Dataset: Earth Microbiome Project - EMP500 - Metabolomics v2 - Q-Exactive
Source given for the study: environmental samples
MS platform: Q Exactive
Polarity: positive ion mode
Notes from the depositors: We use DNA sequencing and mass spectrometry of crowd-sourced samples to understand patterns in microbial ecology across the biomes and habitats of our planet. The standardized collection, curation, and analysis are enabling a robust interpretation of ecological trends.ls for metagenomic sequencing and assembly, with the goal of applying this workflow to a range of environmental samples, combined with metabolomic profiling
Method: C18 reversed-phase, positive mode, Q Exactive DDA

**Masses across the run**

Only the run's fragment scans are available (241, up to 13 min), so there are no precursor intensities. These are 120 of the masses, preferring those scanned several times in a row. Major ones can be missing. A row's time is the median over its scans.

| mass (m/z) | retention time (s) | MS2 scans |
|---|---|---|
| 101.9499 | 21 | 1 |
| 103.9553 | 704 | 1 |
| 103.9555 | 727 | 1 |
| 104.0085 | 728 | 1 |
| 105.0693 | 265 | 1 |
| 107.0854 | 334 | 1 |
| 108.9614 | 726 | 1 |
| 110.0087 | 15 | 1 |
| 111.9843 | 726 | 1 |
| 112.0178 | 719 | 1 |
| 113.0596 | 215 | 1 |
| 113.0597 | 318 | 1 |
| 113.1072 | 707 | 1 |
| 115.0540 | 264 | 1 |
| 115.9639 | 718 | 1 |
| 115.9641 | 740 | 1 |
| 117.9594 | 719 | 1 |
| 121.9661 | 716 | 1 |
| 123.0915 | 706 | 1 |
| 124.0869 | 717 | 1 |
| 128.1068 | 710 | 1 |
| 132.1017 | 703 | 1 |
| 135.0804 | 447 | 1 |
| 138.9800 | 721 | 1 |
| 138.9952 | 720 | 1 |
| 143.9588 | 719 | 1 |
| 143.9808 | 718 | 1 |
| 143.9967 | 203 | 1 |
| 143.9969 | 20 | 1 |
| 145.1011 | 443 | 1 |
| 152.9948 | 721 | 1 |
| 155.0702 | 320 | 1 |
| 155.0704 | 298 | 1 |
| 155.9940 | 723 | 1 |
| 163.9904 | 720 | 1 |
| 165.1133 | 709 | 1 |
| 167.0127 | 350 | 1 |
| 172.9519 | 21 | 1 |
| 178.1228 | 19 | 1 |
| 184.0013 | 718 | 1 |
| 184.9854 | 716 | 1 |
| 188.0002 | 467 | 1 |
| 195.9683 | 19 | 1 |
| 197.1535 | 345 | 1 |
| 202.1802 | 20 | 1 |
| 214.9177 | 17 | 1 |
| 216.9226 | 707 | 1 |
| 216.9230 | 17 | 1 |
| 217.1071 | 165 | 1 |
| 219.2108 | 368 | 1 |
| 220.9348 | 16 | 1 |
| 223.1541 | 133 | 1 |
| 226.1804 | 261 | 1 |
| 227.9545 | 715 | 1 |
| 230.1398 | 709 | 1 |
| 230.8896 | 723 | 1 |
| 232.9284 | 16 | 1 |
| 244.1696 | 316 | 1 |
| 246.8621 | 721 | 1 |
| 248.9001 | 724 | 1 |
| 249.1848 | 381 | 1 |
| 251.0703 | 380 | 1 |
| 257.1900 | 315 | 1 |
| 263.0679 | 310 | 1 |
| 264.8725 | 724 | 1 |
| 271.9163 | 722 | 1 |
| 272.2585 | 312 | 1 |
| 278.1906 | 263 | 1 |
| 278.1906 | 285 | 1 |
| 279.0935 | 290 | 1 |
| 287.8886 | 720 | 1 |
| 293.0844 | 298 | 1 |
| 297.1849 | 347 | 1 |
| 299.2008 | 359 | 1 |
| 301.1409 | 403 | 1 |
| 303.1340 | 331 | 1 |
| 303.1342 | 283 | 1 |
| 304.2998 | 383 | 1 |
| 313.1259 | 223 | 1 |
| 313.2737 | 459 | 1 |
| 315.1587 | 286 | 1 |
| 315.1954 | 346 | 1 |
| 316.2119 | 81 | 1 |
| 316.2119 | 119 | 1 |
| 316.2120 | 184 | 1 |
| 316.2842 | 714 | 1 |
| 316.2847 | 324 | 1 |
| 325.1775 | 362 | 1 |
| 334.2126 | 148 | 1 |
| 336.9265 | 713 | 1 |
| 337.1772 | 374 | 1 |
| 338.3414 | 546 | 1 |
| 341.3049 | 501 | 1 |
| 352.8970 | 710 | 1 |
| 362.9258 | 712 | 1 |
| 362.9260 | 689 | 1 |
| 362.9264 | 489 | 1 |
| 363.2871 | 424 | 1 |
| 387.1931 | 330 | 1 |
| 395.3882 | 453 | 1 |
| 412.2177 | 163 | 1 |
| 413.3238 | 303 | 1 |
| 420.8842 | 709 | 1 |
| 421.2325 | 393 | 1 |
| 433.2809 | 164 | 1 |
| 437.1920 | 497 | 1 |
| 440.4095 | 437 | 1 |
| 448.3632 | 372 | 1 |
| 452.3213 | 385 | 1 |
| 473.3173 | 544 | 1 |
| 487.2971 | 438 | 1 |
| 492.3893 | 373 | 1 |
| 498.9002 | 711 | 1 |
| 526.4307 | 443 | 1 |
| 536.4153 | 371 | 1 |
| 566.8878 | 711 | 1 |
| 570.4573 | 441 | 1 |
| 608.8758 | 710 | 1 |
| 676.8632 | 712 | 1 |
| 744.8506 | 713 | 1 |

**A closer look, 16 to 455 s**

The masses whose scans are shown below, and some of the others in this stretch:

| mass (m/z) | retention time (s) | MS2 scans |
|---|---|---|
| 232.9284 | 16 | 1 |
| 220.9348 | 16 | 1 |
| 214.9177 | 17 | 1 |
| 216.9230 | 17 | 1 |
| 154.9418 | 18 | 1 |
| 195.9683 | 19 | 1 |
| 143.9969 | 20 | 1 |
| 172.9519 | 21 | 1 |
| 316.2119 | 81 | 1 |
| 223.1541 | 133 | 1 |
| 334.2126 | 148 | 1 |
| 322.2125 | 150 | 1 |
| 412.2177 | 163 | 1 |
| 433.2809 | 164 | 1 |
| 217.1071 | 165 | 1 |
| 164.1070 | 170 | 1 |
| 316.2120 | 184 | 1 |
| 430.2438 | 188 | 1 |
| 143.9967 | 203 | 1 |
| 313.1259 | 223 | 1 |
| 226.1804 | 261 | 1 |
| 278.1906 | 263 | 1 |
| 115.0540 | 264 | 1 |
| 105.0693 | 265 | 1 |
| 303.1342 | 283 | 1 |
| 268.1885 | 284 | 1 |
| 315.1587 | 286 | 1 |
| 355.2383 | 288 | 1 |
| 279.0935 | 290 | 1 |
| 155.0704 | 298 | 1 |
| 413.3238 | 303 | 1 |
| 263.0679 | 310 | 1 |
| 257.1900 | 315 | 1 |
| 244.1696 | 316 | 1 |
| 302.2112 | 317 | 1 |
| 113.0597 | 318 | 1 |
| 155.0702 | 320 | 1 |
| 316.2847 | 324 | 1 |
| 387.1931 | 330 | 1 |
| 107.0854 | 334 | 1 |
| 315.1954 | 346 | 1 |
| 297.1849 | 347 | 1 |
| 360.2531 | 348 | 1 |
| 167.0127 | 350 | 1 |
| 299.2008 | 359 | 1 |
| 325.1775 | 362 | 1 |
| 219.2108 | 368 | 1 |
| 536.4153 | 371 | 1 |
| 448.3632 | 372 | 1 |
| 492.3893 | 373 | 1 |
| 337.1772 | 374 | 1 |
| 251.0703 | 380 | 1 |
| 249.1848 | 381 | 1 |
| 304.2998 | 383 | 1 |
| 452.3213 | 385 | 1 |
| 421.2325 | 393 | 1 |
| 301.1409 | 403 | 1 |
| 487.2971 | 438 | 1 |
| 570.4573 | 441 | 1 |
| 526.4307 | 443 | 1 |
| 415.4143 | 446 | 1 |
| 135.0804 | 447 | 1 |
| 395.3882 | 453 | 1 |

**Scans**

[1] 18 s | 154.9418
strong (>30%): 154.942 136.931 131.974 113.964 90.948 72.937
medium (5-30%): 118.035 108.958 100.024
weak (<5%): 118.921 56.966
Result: Reads as inorganic or metal-containing ion.

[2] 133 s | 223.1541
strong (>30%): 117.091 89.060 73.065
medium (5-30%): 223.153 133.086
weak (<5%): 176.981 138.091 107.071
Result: [M+H]+ of C10H22O5, probably 3,6,9,12-Tetraoxatetradecan-1-ol, CCOCCOCCOCCOCCO. Likely class: Organooxygen compounds.
Peak assignments: m/z 223.153 C10H23O5+ (precursor); m/z 133.086 C6H13O3+ (loss of C4H10O2); m/z 117.091 C6H13O2+ (*CCOCCOCC); m/z 107.071 C4H11O3+ (*OCCOCCO); m/z 89.060 C4H9O2+ (loss of C6H14O3); m/z 73.065 C4H9O+ (*CCOCC)
Ranked candidates for C10H22O5 [M+H]+: 3,6,9,12-Tetraoxatetradecan-1-ol, CCOCCOCCOCCOCCO: 0.80; something else: 0.20

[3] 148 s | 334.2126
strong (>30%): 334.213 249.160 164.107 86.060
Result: Likely formula C18H27N3O3 ([M+H]+, ion C18H28N3O3+).
Peak assignments: m/z 334.213 C18H28N3O3+ (precursor); m/z 249.160 C14H21N2O2+ (loss of C4H7NO); m/z 164.107 C10H14NO+ (loss of C8H14N2O2); m/z 86.060 C4H8NO+

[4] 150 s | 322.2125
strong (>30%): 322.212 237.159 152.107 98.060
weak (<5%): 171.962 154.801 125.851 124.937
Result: Likely formula C17H27N3O3 ([M+H]+, ion C17H28N3O3+).
Peak assignments: m/z 322.212 C17H28N3O3+ (precursor); m/z 237.159 C13H21N2O2+ (loss of C4H7NO); m/z 152.107 C9H14NO+ (loss of C8H14N2O2); m/z 98.060 C5H8NO+

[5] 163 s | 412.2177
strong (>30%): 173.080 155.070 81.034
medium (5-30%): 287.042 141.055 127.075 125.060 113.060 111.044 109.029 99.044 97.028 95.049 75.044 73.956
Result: Likely formula C17H30O10 ([M+NH4]+, ion C17H34NO10+).
Peak assignments: m/z 173.080 C8H13O4+; m/z 155.070 C8H11O3+; m/z 141.055 C7H9O3+; m/z 127.075 C7H11O2+; m/z 125.060 C7H9O2+; m/z 113.060 C6H9O2+; m/z 111.044 C6H7O2+; m/z 109.029 C6H5O2+; m/z 99.044 C5H7O2+; m/z 97.028 C5H5O2+; m/z 95.049 C6H7O+; m/z 81.034 C5H5O+; m/z 75.044 C3H7O2+

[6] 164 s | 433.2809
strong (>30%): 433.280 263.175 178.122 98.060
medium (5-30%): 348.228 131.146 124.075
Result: [M+H]+ of C23H36N4O4, probably O=C1CCCN1CCC(CC(CCN1CCCC1=O)N1CCCC1=O)N1CCCC1=O.
Peak assignments: m/z 433.280 C23H37N4O4+ (precursor); m/z 348.228 C19H30N3O3+ (loss of C4H7NO); m/z 263.175 C15H23N2O2+ (loss of C8H14N2O2); m/z 178.122 C11H16NO+; m/z 124.075 C7H10NO+; m/z 98.060 C5H8NO+ (*CN1CCCC1=O)
Ranked candidates for C23H36N4O4 [M+H]+: O=C1CCCN1CCC(CC(CCN1CCCC1=O)N1CCCC1=O)N1CCCC1=O: 0.70; something else: 0.30

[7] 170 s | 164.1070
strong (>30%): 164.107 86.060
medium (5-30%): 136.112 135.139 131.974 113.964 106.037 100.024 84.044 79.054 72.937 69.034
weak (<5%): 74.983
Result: Composition C10H14NO+; not identified further.

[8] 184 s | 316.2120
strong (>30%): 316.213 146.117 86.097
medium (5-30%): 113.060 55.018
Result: Likely formula C16H29NO5 ([M+H]+, ion C16H30NO5+). This scan alone may not settle the call.
Peak assignments: m/z 316.213 C16H30NO5+ (precursor); m/z 146.117 C7H16NO2+ (loss of C9H14O3); m/z 113.060 C6H9O2+; m/z 86.097 C5H12N+; m/z 55.018 C3H3O+
Ranked candidates for C16H29NO5 [M+H]+: CC(C)CC(NC(=O)CCCCCCCCC(=O)O)C(=O)O (in silico): 0.08; CCC(C)C(NC(=O)CCCCCCCCC(=O)O)C(=O)O (in silico): 0.04; something else: 0.88

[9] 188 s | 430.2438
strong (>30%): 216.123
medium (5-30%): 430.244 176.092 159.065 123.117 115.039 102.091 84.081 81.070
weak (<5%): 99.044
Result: [M+H]+ of C21H35NO8, probably COC(=O)CCC(=O)OCCN1C(C)(C)CC(OC(=O)CCC(=O)OC)CC1(C)C. Likely class: Carboxylic acids and derivatives.
Peak assignments: m/z 430.244 C21H36NO8+ (precursor); m/z 216.123 C10H18NO4+; m/z 176.092 C7H14NO4+; m/z 159.065 C7H11O4+ (*CCOC(=O)CCC(=O)OC); m/z 123.117 C9H15+; m/z 115.039 C5H7O3+ (*C(=O)CCC(=O)OC); m/z 102.091 C5H12NO+; m/z 99.044 C5H7O2+; m/z 84.081 C5H10N+ tetrahydropyridinium (piperidine type); m/z 81.070 C6H9+
Ranked candidates for C21H35NO8 [M+H]+: COC(=O)CCC(=O)OCCN1C(C)(C)CC(OC(=O)CCC(=O)OC)CC1(C)C: 0.78; something else: 0.22

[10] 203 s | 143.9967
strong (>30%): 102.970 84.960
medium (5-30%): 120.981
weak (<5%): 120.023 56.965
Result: Reads as inorganic or metal-containing ion.

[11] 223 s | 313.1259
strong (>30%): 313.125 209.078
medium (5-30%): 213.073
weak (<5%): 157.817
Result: Likely formula C13H22O7 ([M+Na]+, ion C13H22NaO7+).
Peak assignments: m/z 313.125 C13H22NaO7+ (precursor); m/z 213.073 C8H14NaO5+ (loss of C5H8O2); m/z 209.078 C9H14NaO4+ (loss of C4H8O3)
Ranked candidates for C13H22O7 [M+Na]+: COC(=O)CC(C)OC(=O)CC(C)OC(=O)CC(C)O: 0.37; something else: 0.63

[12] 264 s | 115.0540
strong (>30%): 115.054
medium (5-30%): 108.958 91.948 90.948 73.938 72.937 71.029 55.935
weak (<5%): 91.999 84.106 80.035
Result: Reads as inorganic or metal-containing ion. This scan alone may not settle the call.

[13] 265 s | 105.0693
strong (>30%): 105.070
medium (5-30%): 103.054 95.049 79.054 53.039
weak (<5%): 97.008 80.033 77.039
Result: Composition C8H9+; not identified further.

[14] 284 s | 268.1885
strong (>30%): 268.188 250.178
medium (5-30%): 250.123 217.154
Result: Best ion formula, uncertain: C13H27NNaO3+.
Peak assignments: m/z 268.188 C13H27NNaO3+ (precursor); m/z 250.178 C13H25NNaO2+ (loss of H2O)

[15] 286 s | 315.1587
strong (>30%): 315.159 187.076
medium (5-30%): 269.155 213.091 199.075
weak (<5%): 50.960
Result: Best ion formula, uncertain: C19H23O4+.
Peak assignments: m/z 315.159 C19H23O4+ (precursor); m/z 213.091 C14H13O2+ (loss of C5H10O2); m/z 199.075 C13H11O2+ (loss of C6H12O2); m/z 187.076 C12H11O2+ (loss of C7H12O2)
Ranked candidates for C19H22O4 [M+H]+: CC(=O)c1ccc2c(c1)C(=O)CC1C(C)(C(=O)O)CCCC21C: 0.40; 8-(3-methyl-1,4-dioxonaphthalen-2-yl)octanoic acid, CC1=C(CCCCCCCC(=O)O)C(=O)c2ccccc2C1=O: 0.05; something else: 0.55

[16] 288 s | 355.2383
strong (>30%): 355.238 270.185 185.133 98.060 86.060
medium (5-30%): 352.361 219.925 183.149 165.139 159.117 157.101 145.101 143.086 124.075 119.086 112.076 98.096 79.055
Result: Best ion formula, uncertain: C22H31N2O2+.
Peak assignments: m/z 355.238 C22H31N2O2+ (precursor); m/z 270.185 C18H24NO+ (loss of C4H7NO); m/z 185.133 C14H17+ (loss of C8H14N2O2); m/z 183.149 C10H19N2O+ (loss of C12H12O); m/z 165.139 C10H17N2+ (loss of C12H14O2); m/z 159.117 C12H15+ (loss of C10H16N2O2); m/z 157.101 C12H13+ (loss of C10H18N2O2); m/z 145.101 C11H13+; m/z 143.086 C11H11+; m/z 124.075 C7H10NO+; m/z 119.086 C9H11+; m/z 112.076 C6H10NO+; m/z 98.096 C6H12N+; m/z 98.060 C5H8NO+; m/z 86.060 C4H8NO+; m/z 79.055 C6H7+

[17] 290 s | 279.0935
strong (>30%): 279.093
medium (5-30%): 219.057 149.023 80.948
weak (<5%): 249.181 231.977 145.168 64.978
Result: Composition C18H16OP+; not identified further.

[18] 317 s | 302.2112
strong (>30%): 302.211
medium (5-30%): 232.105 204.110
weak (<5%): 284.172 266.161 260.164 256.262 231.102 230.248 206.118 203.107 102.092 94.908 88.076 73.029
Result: Precursor loses C3H6 to 260.164. Small ions: 102.092 C5H12NO+, 88.076 C4H10NO+, 73.029 C3H5O2+.

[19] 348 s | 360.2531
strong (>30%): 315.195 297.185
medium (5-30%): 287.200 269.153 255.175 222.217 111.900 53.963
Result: Composition C22H34NO3+; not identified further.
Peak assignments: m/z 315.195 C20H27O3+ (loss of C2H7N); m/z 297.185 C20H25O2+; m/z 287.200 C19H27O2+ (loss of C3H7NO); m/z 255.175 C18H23O+ (loss of C4H11NO2)

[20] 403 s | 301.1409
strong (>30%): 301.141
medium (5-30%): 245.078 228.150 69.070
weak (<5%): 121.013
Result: Composition C16H22NaO4+; not identified further.
Peak assignments: m/z 301.141 C16H22NaO4+ (precursor); m/z 245.078 C12H14NaO4+ (loss of C4H8); m/z 69.070 C5H9+

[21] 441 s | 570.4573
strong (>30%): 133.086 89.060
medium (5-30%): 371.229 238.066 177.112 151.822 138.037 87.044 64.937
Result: Likely formula C29H60O9 ([M+NH4]+, ion C29H64NO9+). Likely class: Organooxygen compounds.
Peak assignments: m/z 177.112 C8H17O4+; m/z 133.086 C6H13O3+; m/z 89.060 C4H9O2+; m/z 87.044 C4H7O2+
Ranked candidates for C29H60O9 [M+NH4]+: CCCCCCCCCCCC(C)OCCOCCOCCOCCOCCOCCOCCOCCO: 0.26; CCCCCCCCCCCCCOCCOCCOCCOCCOCCOCCOCCOCCO: 0.14; CCCCCCCCCCC(CC)OCCOCCOCCOCCOCCOCCOCCOCCO (in silico): 0.04; CCCCCCC(CCCCCC)OCCOCCOCCOCCOCCOCCOCCOCCO (in silico): 0.03; something else: 0.53

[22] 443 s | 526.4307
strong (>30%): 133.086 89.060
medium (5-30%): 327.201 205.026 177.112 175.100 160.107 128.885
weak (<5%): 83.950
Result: Likely formula C27H56O8 ([M+NH4]+, ion C27H60NO8+). Likely class: Organooxygen compounds.
Peak assignments: m/z 327.201 C14H31O8+ (loss of C13H29N)
Ranked candidates for C27H56O8 [M+NH4]+: CCCCCCCCCCCCCOCCOCCOCCOCCOCCOCCOCCO: 0.19; CCCCCCCCCCCC(C)OCCOCCOCCOCCOCCOCCOCCO (in silico): 0.10; something else: 0.71

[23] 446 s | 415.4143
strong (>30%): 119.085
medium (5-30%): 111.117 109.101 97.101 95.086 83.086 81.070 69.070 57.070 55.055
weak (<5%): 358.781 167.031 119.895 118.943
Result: Ranked ion formulas (unconfirmed): C26H55O3+, score 0.88. The first would be C26H54O3 as [M+H]+. Assuming C26H55O3+: fragment formulas: 111.117 C8H15+, 109.101 C8H13+, 97.101 C7H13+, 95.086 C7H11+, 83.086 C6H11+, 81.070 C6H9+, 69.070 C5H9+, 57.070 C4H9+, 55.055 C4H7+.

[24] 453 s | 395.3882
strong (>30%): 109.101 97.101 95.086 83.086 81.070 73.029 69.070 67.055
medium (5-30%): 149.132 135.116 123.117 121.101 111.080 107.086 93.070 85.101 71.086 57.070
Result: Tentatively the lipid FA 26:1 (C26H50O2, [M+H]+).
Peak assignments: m/z 149.132 C11H17+; m/z 135.116 C10H15+; m/z 123.117 C9H15+; m/z 121.101 C9H13+; m/z 111.080 C7H11O+; m/z 109.101 C8H13+; m/z 107.086 C8H11+; m/z 97.101 C7H13+; m/z 95.086 C7H11+; m/z 93.070 C7H9+; m/z 85.101 C6H13+; m/z 83.086 C6H11+; m/z 81.070 C6H9+; m/z 73.029 C3H5O2+; m/z 71.086 C5H11+; m/z 69.070 C5H9+; m/z 67.055 C5H7+; m/z 57.070 C4H9+

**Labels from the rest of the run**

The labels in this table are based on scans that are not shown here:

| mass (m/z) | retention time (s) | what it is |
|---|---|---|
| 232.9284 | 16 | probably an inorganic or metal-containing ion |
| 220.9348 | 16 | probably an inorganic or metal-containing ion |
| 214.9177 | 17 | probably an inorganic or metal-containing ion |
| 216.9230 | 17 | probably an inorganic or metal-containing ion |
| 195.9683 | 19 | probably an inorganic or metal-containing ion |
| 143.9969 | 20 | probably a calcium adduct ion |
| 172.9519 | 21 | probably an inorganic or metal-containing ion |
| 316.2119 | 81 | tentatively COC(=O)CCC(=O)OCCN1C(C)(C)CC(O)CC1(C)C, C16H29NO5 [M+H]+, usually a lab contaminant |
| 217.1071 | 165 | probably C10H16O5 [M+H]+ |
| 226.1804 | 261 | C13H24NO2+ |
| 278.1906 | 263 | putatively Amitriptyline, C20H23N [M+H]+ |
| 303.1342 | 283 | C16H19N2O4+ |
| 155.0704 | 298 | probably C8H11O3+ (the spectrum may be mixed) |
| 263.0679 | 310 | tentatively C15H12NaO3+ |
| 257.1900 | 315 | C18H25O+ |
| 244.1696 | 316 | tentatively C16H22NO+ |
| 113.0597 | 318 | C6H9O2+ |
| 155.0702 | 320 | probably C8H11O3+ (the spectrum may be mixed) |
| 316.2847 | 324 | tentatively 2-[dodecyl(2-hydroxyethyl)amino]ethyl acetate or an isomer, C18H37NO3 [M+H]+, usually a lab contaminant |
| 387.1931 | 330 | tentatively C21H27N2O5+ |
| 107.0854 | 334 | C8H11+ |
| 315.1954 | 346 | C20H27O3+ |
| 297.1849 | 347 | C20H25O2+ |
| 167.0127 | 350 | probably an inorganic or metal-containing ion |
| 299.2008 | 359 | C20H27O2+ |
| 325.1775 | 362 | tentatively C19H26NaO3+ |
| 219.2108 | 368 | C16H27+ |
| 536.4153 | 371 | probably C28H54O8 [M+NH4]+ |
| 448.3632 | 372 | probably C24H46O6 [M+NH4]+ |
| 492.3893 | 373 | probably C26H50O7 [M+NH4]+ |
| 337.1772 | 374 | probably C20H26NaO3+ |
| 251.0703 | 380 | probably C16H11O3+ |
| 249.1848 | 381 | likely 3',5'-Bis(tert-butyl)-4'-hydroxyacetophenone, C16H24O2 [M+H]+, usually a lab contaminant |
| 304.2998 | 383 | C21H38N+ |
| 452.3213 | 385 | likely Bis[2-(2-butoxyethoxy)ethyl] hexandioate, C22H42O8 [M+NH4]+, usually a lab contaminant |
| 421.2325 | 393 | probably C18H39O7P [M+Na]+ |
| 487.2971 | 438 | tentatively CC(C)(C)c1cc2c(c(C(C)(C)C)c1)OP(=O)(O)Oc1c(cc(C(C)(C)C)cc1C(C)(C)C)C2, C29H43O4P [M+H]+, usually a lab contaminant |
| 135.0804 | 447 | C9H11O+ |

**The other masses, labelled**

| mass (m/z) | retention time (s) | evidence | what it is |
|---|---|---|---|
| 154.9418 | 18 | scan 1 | probably an inorganic or metal-containing ion |
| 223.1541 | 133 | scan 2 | likely 3,6,9,12-Tetraoxatetradecan-1-ol, C10H22O5 [M+H]+, usually a lab contaminant |
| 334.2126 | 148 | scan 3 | probably C18H27N3O3 [M+H]+ |
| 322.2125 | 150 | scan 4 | probably C17H27N3O3 [M+H]+ |
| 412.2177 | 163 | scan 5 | probably C17H30O10 [M+NH4]+ |
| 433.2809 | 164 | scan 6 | likely O=C1CCCN1CCC(CC(CCN1CCCC1=O)N1CCCC1=O)N1CCCC1=O, C23H36N4O4 [M+H]+, usually a lab contaminant |
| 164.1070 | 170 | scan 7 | probably C10H14NO+ |
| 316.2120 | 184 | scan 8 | probably C16H29NO5 [M+H]+ |
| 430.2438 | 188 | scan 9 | likely COC(=O)CCC(=O)OCCN1C(C)(C)CC(OC(=O)CCC(=O)OC)CC1(C)C, C21H35NO8 [M+H]+, usually a lab contaminant |
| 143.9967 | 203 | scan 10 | probably an inorganic or metal-containing ion |
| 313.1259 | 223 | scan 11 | probably C13H22O7 [M+Na]+ |
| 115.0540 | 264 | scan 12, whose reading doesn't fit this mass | unlabelled |
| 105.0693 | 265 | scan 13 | probably C8H9+ |
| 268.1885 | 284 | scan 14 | tentatively C13H27NNaO3+ |
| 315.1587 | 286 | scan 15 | tentatively C19H23O4+ |
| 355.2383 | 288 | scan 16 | tentatively C22H31N2O2+ |
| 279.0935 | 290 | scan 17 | probably C18H16OP+ |
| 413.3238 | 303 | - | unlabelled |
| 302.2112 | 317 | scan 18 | unlabelled |
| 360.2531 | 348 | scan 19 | C22H34NO3+ |
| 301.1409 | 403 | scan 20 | C16H22NaO4+ |
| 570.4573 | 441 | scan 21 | probably C29H60O9 [M+NH4]+ |
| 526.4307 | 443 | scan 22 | probably C27H56O8 [M+NH4]+ |
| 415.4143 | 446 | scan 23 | unlabelled |
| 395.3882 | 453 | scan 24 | tentatively FA 26:1, C26H50O2 [M+H]+ |